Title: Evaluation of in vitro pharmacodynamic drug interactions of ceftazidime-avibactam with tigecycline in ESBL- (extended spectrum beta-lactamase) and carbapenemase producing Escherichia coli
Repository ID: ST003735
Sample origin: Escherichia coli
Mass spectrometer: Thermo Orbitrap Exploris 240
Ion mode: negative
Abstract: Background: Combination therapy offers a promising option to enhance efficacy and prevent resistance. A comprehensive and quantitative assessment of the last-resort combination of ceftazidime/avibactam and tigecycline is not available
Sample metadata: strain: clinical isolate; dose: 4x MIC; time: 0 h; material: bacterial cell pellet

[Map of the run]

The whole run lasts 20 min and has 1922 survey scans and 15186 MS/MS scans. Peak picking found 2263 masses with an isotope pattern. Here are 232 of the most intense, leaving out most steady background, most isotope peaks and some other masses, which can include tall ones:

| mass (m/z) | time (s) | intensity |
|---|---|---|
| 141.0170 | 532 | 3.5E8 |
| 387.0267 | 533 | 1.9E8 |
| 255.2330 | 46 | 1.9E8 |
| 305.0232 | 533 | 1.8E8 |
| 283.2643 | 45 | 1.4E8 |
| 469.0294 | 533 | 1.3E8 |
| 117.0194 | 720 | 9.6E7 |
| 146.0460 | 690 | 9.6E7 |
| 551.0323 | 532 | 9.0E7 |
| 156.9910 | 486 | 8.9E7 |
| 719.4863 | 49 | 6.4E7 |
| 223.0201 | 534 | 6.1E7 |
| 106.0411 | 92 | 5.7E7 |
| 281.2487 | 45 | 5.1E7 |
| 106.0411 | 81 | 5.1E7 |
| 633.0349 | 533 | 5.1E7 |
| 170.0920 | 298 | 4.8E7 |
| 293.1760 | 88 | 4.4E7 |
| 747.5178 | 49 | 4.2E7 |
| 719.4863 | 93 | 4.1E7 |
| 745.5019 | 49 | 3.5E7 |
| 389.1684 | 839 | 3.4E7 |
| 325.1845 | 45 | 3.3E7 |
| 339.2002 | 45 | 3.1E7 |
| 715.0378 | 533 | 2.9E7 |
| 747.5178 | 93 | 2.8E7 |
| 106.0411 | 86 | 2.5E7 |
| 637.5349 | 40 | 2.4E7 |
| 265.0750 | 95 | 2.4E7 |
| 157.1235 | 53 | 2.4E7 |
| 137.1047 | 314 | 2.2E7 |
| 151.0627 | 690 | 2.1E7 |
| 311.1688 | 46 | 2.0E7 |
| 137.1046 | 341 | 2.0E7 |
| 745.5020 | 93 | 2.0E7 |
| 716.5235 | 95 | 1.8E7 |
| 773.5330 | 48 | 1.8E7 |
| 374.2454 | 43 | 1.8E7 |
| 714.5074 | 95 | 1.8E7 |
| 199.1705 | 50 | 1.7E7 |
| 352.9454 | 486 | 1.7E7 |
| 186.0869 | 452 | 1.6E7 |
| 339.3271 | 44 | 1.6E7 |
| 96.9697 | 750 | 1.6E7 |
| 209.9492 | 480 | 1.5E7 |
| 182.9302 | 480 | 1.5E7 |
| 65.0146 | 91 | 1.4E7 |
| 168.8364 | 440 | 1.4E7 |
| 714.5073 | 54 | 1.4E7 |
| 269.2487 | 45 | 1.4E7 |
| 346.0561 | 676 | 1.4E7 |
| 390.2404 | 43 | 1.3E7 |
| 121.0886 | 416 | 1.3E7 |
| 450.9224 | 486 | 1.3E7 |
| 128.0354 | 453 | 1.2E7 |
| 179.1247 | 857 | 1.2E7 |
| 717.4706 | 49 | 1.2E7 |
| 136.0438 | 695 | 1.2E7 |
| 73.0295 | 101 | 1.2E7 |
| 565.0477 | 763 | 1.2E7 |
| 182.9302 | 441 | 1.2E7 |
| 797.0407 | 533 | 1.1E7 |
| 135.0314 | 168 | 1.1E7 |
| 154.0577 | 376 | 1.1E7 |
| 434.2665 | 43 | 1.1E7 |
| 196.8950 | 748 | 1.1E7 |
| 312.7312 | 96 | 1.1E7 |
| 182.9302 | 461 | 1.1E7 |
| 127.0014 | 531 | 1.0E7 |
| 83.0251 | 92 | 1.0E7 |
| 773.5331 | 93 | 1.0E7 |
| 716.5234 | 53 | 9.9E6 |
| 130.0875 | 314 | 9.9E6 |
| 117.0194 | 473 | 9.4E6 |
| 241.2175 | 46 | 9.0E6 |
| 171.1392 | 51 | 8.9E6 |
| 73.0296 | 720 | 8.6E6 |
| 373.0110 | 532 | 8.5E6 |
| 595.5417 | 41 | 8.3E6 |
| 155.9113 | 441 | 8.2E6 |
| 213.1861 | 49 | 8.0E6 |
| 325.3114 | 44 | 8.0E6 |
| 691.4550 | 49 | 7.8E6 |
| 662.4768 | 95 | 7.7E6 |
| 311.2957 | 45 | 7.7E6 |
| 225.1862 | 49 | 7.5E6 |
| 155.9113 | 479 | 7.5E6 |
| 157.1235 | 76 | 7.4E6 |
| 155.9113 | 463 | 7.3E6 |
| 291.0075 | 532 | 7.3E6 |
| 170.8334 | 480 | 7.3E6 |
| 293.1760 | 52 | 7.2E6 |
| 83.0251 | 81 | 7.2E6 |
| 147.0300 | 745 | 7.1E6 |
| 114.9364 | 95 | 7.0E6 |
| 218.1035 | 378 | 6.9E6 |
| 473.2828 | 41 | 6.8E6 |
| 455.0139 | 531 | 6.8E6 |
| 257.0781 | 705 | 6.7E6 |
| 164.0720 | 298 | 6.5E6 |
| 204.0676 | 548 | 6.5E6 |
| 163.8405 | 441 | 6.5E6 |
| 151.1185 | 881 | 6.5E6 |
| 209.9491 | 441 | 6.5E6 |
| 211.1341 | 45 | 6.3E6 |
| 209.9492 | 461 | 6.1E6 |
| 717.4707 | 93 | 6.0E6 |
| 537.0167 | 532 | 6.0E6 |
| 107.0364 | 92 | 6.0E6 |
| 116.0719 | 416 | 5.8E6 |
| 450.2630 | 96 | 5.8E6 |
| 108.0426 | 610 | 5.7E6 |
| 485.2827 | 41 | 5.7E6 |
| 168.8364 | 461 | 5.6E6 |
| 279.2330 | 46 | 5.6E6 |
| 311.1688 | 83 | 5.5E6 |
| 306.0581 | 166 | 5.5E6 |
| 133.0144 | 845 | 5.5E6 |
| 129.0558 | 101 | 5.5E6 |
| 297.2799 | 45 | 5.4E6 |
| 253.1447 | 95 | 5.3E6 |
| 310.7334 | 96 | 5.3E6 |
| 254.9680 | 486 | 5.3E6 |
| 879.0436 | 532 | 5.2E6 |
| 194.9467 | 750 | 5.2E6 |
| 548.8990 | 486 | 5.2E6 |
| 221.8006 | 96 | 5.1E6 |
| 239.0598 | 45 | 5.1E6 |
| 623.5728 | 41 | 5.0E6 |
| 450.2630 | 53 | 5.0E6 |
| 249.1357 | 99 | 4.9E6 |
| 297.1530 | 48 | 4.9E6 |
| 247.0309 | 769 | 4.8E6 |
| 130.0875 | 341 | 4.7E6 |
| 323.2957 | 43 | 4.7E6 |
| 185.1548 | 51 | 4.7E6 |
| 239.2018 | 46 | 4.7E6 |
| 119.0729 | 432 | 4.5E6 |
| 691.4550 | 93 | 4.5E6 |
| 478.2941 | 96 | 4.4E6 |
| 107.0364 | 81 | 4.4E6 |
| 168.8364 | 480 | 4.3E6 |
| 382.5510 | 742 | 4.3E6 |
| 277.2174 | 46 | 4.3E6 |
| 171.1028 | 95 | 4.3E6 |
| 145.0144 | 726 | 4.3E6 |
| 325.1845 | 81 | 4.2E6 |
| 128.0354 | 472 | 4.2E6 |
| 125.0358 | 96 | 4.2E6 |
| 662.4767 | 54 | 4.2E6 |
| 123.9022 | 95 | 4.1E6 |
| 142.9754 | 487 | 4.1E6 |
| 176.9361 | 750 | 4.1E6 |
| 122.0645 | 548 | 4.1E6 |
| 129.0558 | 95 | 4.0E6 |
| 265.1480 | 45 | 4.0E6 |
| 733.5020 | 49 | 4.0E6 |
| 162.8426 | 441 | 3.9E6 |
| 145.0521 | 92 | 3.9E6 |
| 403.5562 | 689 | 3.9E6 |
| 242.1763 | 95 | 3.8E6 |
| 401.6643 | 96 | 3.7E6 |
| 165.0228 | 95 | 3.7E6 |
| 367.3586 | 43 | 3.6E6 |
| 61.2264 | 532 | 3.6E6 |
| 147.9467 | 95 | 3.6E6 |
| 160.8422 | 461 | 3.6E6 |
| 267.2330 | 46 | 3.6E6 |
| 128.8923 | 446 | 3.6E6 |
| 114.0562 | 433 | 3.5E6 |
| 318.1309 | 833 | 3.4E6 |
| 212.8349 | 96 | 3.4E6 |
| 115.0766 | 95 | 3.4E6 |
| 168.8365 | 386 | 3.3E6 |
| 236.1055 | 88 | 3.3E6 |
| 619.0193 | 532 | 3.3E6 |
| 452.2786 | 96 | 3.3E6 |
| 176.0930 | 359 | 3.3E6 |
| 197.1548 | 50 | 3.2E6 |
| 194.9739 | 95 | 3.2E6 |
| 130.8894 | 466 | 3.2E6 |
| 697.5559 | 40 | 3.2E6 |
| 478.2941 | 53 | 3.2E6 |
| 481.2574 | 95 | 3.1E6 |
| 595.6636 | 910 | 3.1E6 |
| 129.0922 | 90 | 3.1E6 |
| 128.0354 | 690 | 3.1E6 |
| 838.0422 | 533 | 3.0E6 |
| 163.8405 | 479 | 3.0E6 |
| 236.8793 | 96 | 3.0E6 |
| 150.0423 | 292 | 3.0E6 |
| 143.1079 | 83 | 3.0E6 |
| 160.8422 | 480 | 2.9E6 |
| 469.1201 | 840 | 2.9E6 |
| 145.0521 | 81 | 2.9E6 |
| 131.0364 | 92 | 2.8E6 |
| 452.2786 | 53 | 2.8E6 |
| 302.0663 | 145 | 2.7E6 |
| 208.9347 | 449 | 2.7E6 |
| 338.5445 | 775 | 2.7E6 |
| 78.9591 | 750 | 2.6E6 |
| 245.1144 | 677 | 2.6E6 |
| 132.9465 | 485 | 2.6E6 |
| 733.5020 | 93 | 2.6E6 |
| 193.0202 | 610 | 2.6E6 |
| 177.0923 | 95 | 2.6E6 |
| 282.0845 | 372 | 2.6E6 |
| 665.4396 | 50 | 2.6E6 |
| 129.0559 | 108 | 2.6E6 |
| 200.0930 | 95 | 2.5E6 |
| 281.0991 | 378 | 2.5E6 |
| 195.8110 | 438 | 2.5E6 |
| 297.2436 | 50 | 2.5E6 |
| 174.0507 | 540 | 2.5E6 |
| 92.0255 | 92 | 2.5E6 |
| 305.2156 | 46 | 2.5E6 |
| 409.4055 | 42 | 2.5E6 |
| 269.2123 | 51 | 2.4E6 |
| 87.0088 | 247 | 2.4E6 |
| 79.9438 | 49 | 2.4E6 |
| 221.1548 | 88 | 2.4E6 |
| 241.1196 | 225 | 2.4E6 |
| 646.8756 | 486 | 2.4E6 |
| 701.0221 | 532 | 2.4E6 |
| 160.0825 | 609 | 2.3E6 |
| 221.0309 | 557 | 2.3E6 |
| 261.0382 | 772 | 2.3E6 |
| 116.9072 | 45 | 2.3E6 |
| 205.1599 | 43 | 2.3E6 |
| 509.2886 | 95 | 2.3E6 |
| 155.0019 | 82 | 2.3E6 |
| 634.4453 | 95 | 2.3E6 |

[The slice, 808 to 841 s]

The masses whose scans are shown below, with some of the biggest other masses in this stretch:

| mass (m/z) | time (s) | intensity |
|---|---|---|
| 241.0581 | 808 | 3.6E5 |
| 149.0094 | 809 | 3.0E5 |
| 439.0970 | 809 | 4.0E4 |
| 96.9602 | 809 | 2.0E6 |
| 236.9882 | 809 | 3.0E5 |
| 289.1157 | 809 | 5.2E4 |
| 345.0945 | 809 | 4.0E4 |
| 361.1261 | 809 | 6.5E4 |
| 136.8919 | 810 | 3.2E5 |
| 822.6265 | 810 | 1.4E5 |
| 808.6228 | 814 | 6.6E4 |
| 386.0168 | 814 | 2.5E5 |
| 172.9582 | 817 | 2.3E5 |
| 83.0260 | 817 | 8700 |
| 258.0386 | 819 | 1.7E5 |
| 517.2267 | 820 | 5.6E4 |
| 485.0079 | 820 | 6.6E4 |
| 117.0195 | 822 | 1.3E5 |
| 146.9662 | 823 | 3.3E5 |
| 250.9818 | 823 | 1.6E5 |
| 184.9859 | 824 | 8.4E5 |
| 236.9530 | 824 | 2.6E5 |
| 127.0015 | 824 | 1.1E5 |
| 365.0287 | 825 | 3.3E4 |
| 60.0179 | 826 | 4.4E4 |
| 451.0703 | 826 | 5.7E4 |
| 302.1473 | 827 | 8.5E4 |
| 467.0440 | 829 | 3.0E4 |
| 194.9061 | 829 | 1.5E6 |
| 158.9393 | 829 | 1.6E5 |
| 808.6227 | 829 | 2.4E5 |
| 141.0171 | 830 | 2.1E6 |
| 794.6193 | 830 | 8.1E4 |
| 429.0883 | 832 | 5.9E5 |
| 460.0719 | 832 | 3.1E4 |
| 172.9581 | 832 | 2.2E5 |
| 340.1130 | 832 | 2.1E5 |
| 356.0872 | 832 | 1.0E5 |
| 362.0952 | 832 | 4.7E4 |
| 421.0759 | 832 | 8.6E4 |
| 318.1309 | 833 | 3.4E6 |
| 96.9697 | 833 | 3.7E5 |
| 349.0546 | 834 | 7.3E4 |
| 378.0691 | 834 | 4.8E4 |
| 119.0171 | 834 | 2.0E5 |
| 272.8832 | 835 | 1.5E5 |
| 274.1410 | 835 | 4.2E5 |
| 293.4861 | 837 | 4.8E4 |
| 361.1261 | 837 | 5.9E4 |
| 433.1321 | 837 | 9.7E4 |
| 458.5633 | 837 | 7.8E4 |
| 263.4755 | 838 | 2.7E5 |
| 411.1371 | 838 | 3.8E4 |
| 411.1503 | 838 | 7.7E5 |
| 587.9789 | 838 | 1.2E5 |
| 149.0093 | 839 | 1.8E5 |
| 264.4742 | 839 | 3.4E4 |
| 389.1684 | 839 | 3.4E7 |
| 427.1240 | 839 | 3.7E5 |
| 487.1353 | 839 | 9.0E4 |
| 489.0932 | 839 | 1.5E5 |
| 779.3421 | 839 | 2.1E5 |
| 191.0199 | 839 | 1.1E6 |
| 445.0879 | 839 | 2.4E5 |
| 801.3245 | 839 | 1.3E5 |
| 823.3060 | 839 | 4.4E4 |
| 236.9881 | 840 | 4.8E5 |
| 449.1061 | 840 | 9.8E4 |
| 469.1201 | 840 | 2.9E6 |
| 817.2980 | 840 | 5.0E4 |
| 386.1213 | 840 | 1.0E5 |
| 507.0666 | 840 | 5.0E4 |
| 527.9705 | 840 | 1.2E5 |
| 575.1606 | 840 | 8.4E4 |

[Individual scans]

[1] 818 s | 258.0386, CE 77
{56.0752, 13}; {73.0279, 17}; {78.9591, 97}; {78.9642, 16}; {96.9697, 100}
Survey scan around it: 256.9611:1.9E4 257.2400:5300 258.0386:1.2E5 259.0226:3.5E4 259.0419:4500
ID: Ion C6H13NO8P-, likely [M-H]- of C6H14NO8P; structure open. Estimated probability 0.95.
Structure candidates for C6H14NO8P [M-H]-, most likely first: Glucosamine-1P, NC1C(OP(=O)(O)O)OC(CO)C(O)C1O, p=0.22; Glucosamine 6-phosphate, NC1C(O)OC(COP(=O)(O)O)C(O)C1O, p=0.06; glycero-3-phosphoserine, NC(COP(=O)(O)OCC(O)CO)C(=O)O, p=0.04; something else, p=0.68

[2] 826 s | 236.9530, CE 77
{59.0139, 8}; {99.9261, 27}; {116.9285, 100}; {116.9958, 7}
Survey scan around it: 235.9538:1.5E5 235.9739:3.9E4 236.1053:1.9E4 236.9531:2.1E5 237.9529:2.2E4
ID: Likely inorganic or metal-containing ion. This scan alone may not settle the call. Estimated probability 0.78.

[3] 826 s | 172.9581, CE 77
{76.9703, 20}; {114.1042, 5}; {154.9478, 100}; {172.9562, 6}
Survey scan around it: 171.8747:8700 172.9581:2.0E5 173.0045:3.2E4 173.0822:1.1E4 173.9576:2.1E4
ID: Neutral losses: H2O to 154.9478. Best ion formula, uncertain: C2H5O5S2-. This scan alone may not settle the call. Estimated probability 0.89.

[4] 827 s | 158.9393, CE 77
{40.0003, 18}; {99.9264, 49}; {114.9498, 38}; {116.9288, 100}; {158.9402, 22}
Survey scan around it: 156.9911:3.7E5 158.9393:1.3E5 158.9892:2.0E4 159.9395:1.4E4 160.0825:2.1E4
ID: Likely metal adduct ion. Estimated probability 0.82.

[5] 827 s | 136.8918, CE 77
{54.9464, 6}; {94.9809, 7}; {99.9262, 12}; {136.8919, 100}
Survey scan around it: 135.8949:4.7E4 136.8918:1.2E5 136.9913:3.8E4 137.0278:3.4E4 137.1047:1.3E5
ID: Likely inorganic or metal-containing ion. This scan alone may not settle the call. Estimated probability 0.78. The spectrum may be mixed.

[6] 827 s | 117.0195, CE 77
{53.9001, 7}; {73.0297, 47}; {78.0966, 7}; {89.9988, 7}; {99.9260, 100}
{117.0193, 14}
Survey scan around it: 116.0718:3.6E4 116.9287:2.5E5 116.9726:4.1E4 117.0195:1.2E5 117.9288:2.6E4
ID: Neutral losses: CO2 to 73.0297. The ion is C4H5O4-. The spectrum may be mixed.

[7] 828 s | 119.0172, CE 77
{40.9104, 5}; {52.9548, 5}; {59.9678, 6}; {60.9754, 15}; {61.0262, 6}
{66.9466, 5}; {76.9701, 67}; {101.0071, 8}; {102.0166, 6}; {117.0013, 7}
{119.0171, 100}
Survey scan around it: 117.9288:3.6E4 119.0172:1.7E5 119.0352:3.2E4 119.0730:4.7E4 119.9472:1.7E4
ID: Neutral losses: H2O to 101.0071, C3H6 to 76.9701. Best ion formula, uncertain: C4H7O2S-. Estimated probability 0.51. Class: Sulfonyls.

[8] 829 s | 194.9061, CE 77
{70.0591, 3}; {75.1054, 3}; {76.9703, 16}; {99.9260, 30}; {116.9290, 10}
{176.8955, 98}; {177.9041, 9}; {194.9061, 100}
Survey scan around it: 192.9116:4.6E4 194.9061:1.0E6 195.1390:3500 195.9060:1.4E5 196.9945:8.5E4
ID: Likely inorganic or metal-containing ion. Estimated probability 0.80.

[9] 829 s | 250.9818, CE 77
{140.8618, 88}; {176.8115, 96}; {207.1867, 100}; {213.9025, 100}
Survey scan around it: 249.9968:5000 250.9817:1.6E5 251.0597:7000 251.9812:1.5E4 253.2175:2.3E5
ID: Likely inorganic or metal-containing ion. Estimated probability 0.65.

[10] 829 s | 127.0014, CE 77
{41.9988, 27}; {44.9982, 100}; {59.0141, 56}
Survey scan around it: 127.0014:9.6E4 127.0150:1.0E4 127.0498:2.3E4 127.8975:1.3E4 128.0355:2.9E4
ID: Reads as salt cluster ion (C3H4O4Na-). Estimated probability 0.97.

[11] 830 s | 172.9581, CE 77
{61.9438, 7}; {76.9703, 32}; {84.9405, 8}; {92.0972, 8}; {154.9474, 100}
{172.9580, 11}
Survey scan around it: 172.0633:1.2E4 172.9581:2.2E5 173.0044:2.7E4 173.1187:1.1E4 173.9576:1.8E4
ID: Likely inorganic or metal-containing ion. Estimated probability 0.65.

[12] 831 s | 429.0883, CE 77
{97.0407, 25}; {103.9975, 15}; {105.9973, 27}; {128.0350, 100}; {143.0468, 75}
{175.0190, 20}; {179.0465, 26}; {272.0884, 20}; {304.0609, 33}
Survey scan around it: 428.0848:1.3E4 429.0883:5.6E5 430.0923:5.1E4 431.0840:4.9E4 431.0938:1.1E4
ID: Formula: undetermined. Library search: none.

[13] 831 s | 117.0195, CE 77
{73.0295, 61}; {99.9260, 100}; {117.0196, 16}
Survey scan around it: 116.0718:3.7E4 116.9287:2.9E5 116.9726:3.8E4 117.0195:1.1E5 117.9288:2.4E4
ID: Neutral losses: CO2 to 73.0295. The ion is C4H5O4-. The spectrum may be mixed.

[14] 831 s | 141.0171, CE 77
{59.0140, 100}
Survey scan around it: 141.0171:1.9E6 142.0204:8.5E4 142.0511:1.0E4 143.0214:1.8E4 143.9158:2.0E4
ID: Best ion formula, uncertain: C4H6NaO4-. Another ion of the same compound would help confirm this. Estimated probability 0.82.

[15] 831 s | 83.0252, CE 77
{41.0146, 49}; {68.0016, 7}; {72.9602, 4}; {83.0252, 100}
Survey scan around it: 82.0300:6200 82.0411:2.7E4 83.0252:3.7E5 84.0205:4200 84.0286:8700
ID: Neutral losses: C2H2O to 41.0146. Ion C3H3N2O-, likely [M-H]- of C3H4N2O; structure open. Estimated probability 0.78.
Structure candidates for C3H4N2O [M-H]-, most likely first: 1,3-Dihydroimidazol-2-one, O=c1[nH]cc[nH]1, p=0.28; Cyanoacetamide, N#CCC(N)=O, p=0.04; something else, p=0.68

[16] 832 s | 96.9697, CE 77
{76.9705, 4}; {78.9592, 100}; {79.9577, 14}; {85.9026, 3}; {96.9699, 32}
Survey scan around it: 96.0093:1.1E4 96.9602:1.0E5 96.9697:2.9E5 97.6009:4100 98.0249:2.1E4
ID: Neutral losses: H2O to 78.9592. Best ion formula, uncertain: CH2ClO3-. This scan alone may not settle the call. Estimated probability 0.87.
Structure candidates for CH3ClO3 [M-H]-, most likely first: chloromethanetriol, OC(O)(O)Cl, p=0.21; something else, p=0.79

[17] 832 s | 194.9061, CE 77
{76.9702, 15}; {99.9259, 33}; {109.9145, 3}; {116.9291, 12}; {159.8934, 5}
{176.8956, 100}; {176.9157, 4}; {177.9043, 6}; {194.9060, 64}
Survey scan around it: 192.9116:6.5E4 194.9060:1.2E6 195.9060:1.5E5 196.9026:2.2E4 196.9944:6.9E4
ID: Likely inorganic or metal-containing ion. Estimated probability 0.80.

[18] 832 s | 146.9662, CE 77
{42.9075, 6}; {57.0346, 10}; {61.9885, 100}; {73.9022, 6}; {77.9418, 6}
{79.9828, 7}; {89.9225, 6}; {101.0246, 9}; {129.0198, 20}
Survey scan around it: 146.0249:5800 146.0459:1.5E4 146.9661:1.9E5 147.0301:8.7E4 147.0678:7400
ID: Formula: undetermined. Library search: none.

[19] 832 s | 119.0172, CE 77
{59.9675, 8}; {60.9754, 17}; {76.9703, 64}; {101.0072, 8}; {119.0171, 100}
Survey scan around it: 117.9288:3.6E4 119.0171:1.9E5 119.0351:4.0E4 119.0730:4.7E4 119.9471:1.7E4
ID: Neutral losses: H2O to 101.0072, C3H6 to 76.9703. Best ion formula, uncertain: C4H7O2S-. Estimated probability 0.51.

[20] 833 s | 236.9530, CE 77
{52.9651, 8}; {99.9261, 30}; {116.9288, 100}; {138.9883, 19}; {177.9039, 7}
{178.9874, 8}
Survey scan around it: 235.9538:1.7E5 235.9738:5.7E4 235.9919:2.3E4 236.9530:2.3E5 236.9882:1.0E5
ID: Likely inorganic or metal-containing ion. Estimated probability 0.80.

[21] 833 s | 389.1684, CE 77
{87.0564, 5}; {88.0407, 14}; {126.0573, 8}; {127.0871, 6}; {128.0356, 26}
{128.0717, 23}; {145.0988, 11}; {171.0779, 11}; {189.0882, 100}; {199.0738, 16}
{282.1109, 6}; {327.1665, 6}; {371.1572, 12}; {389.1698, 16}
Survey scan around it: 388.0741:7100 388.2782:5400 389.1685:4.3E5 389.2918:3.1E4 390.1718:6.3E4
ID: Neutral losses: H2O to 371.1572. [M-H]- of C15H26N4O8; probably alanyl-gamma-glutamyl-meso-diaminopimelic acid, CC(N)C(=O)NC(CCC(=O)NC(CCCC(N)C(=O)O)C(=O)O)C(=O)O or a near isomer. Estimated probability 0.75.

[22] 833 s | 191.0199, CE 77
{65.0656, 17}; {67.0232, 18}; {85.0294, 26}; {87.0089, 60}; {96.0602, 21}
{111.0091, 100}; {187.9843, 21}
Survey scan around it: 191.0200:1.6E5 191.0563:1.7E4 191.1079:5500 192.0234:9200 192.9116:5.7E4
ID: [M-H]- of C6H8O7; probably Citric acid, O=C(O)CC(O)(CC(=O)O)C(=O)O or a near isomer. Estimated probability 0.77.
Structure candidates for C6H8O7 [M-H]-, most likely first: Citric acid, O=C(O)CC(O)(CC(=O)O)C(=O)O, p=0.43; 2-(dioxiran-3-ylmethyl)-2-hydroxybutanedioic acid, O=C(O)CC(O)(CC1OO1)C(=O)O, p=0.04; something else, p=0.53

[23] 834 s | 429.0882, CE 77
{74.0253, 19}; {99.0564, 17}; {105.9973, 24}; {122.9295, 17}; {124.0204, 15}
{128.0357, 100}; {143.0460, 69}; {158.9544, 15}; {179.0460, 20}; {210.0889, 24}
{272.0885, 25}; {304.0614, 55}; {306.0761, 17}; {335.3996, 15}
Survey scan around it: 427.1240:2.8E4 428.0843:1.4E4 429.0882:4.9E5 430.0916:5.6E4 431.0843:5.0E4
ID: Tentative formulas, best first: C19H17N4O6S-, score 0.35. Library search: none.

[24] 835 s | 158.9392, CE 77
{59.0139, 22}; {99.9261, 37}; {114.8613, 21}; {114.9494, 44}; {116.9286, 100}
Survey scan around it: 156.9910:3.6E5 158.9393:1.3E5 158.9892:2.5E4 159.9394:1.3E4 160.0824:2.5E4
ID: Likely inorganic or metal-containing ion. Estimated probability 0.80.

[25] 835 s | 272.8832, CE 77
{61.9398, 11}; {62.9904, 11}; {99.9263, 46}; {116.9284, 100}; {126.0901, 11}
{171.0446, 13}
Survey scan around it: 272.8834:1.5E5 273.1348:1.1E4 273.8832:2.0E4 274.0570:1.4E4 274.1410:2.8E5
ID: Likely inorganic or metal-containing ion. Estimated probability 0.65.

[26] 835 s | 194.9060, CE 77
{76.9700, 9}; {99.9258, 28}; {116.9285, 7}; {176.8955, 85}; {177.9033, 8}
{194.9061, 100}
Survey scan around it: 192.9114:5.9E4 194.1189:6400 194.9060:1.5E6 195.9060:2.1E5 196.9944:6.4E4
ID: Likely inorganic or metal-containing ion. Estimated probability 0.80.

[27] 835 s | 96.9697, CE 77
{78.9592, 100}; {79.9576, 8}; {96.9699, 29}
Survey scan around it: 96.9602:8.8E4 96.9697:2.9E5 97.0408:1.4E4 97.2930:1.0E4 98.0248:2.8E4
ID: Neutral losses: H2O to 78.9592. Best ion formula, uncertain: CH2ClO3-. This scan alone may not settle the call. Estimated probability 0.87.
Structure candidates for CH3ClO3 [M-H]-, most likely first: chloromethanetriol, OC(O)(O)Cl, p=0.21; something else, p=0.79

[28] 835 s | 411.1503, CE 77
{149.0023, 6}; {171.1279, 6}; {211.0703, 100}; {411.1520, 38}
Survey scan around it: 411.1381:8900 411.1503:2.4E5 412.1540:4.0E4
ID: Appears at about the same time as scan 21, and the two masses fit one molecule, C15H26N4O8, as [M-H]- there and [M+Na-2H]- here. [M+Na-2H]- of C15H26N4O8; probably alanyl-gamma-glutamyl-meso-diaminopimelic acid, CC(N)C(=O)NC(CCC(=O)NC(CCCC(N)C(=O)O)C(=O)O)C(=O)O or a near isomer. Another ion of the same compound would help confirm this. Estimated probability 0.70.

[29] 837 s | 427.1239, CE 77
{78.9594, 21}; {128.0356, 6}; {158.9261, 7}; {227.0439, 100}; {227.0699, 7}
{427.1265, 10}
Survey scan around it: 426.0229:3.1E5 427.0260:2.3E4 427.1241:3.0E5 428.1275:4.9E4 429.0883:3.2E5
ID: Formula only (level 4): C13H25N4O10P, [M-H]-.

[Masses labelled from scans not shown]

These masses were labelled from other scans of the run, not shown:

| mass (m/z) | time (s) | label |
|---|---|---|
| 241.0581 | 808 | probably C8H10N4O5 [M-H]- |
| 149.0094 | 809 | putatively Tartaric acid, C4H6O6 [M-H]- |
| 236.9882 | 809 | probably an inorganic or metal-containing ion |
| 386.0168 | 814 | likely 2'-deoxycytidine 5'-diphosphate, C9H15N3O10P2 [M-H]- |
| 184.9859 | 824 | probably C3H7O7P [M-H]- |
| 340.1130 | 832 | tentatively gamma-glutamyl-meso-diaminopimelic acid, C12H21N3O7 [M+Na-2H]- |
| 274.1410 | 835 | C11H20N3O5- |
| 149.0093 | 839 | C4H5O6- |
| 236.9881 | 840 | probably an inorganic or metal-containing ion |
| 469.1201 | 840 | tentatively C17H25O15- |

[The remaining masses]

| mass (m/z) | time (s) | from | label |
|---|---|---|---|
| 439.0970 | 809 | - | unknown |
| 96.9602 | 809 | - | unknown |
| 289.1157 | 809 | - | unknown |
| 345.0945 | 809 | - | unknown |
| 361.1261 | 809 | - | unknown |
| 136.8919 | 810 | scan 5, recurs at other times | probably an inorganic or metal-containing ion (perhaps background, or a peak's tail) |
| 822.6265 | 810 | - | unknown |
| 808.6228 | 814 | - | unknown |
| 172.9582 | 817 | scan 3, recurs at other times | tentatively C2H5O5S2- (perhaps background, or a peak's tail) |
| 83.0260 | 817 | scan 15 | probably C3H4N2O [M-H]- |
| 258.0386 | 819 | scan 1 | probably C6H14NO8P [M-H]- |
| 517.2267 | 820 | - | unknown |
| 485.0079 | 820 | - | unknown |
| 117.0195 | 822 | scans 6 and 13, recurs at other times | probably C4H5O4- (the spectrum may be mixed) (perhaps background, or a peak's tail) |
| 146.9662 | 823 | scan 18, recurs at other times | unknown (perhaps background, or a peak's tail) |
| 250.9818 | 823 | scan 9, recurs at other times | probably an inorganic or metal-containing ion (perhaps background, or a peak's tail) |
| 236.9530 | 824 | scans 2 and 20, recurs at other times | probably an inorganic or metal-containing ion (perhaps background, or a peak's tail) |
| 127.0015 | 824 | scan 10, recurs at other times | probably a salt cluster ion (perhaps background, or a peak's tail) |
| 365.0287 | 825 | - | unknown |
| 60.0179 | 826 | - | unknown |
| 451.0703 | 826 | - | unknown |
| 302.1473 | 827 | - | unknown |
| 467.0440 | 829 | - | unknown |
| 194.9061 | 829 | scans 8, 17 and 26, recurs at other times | probably an inorganic or metal-containing ion (perhaps background, or a peak's tail) |
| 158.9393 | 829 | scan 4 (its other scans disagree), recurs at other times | probably a metal adduct ion (perhaps background, or a peak's tail) |
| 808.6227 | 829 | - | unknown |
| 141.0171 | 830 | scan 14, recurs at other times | tentatively C4H6NaO4- (perhaps background, or a peak's tail) |
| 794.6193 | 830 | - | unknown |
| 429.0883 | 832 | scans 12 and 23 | unknown |
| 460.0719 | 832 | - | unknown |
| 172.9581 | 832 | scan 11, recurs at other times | probably an inorganic or metal-containing ion (perhaps background, or a peak's tail) |
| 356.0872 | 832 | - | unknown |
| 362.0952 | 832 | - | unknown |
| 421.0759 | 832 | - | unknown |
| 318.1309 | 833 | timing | probably [M-H]- of the molecule that gives 340.1130 (tentatively gamma-glutamyl-meso-diaminopimelic acid) |
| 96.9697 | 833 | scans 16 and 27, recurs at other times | tentatively CH2ClO3- (perhaps background, or a peak's tail) |
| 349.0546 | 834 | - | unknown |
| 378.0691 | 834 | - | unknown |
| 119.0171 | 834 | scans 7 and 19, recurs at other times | tentatively C4H7O2S- (perhaps background, or a peak's tail) |
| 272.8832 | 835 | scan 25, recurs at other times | probably an inorganic or metal-containing ion (perhaps background, or a peak's tail) |
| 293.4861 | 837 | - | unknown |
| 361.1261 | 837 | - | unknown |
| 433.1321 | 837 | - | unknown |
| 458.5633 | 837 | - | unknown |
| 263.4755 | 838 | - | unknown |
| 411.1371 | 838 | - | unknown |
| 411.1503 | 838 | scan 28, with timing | probably [M+Na-2H]- of the molecule that gives 389.1684 (C15H26N4O8) |
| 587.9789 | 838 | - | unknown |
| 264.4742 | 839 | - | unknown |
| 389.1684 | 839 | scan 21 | likely alanyl-gamma-glutamyl-meso-diaminopimelic acid or an isomer, C15H26N4O8 [M-H]- |
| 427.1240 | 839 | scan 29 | probably C13H25N4O10P [M-H]- |
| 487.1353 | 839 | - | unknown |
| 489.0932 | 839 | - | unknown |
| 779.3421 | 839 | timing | probably [2M-H]- of the molecule that gives 389.1684 (C15H26N4O8) |
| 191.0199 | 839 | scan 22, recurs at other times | likely Citric acid or an isomer, C6H8O7 [M-H]- (perhaps background, or a peak's tail) |
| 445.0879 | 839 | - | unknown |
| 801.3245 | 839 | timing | probably [2M+Na-2H]- of the molecule that gives 389.1684 (C15H26N4O8) |
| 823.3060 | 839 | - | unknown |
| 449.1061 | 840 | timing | probably [M+Na-2H]- of the molecule that gives 427.1240 (C13H25N4O10P) |
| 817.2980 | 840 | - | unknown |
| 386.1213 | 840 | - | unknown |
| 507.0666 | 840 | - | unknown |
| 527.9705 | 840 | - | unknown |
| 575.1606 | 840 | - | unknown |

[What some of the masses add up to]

- At 832 s, 2 masses probably come from one molecule, tentatively gamma-glutamyl-meso-diaminopimelic acid (C12H21N3O7): 340.1130 [M+Na-2H]- and 318.1309 [M-H]-.
- At 839 s, 4 masses probably come from one molecule, likely alanyl-gamma-glutamyl-meso-diaminopimelic acid or an isomer (C15H26N4O8): 389.1684 [M-H]-, 411.1503 [M+Na-2H]-, 779.3421 [2M-H]- and 801.3245 [2M+Na-2H]-.
- At 839 s, 2 masses probably come from one molecule, C13H25N4O10P: 427.1240 [M-H]- and 449.1061 [M+Na-2H]-.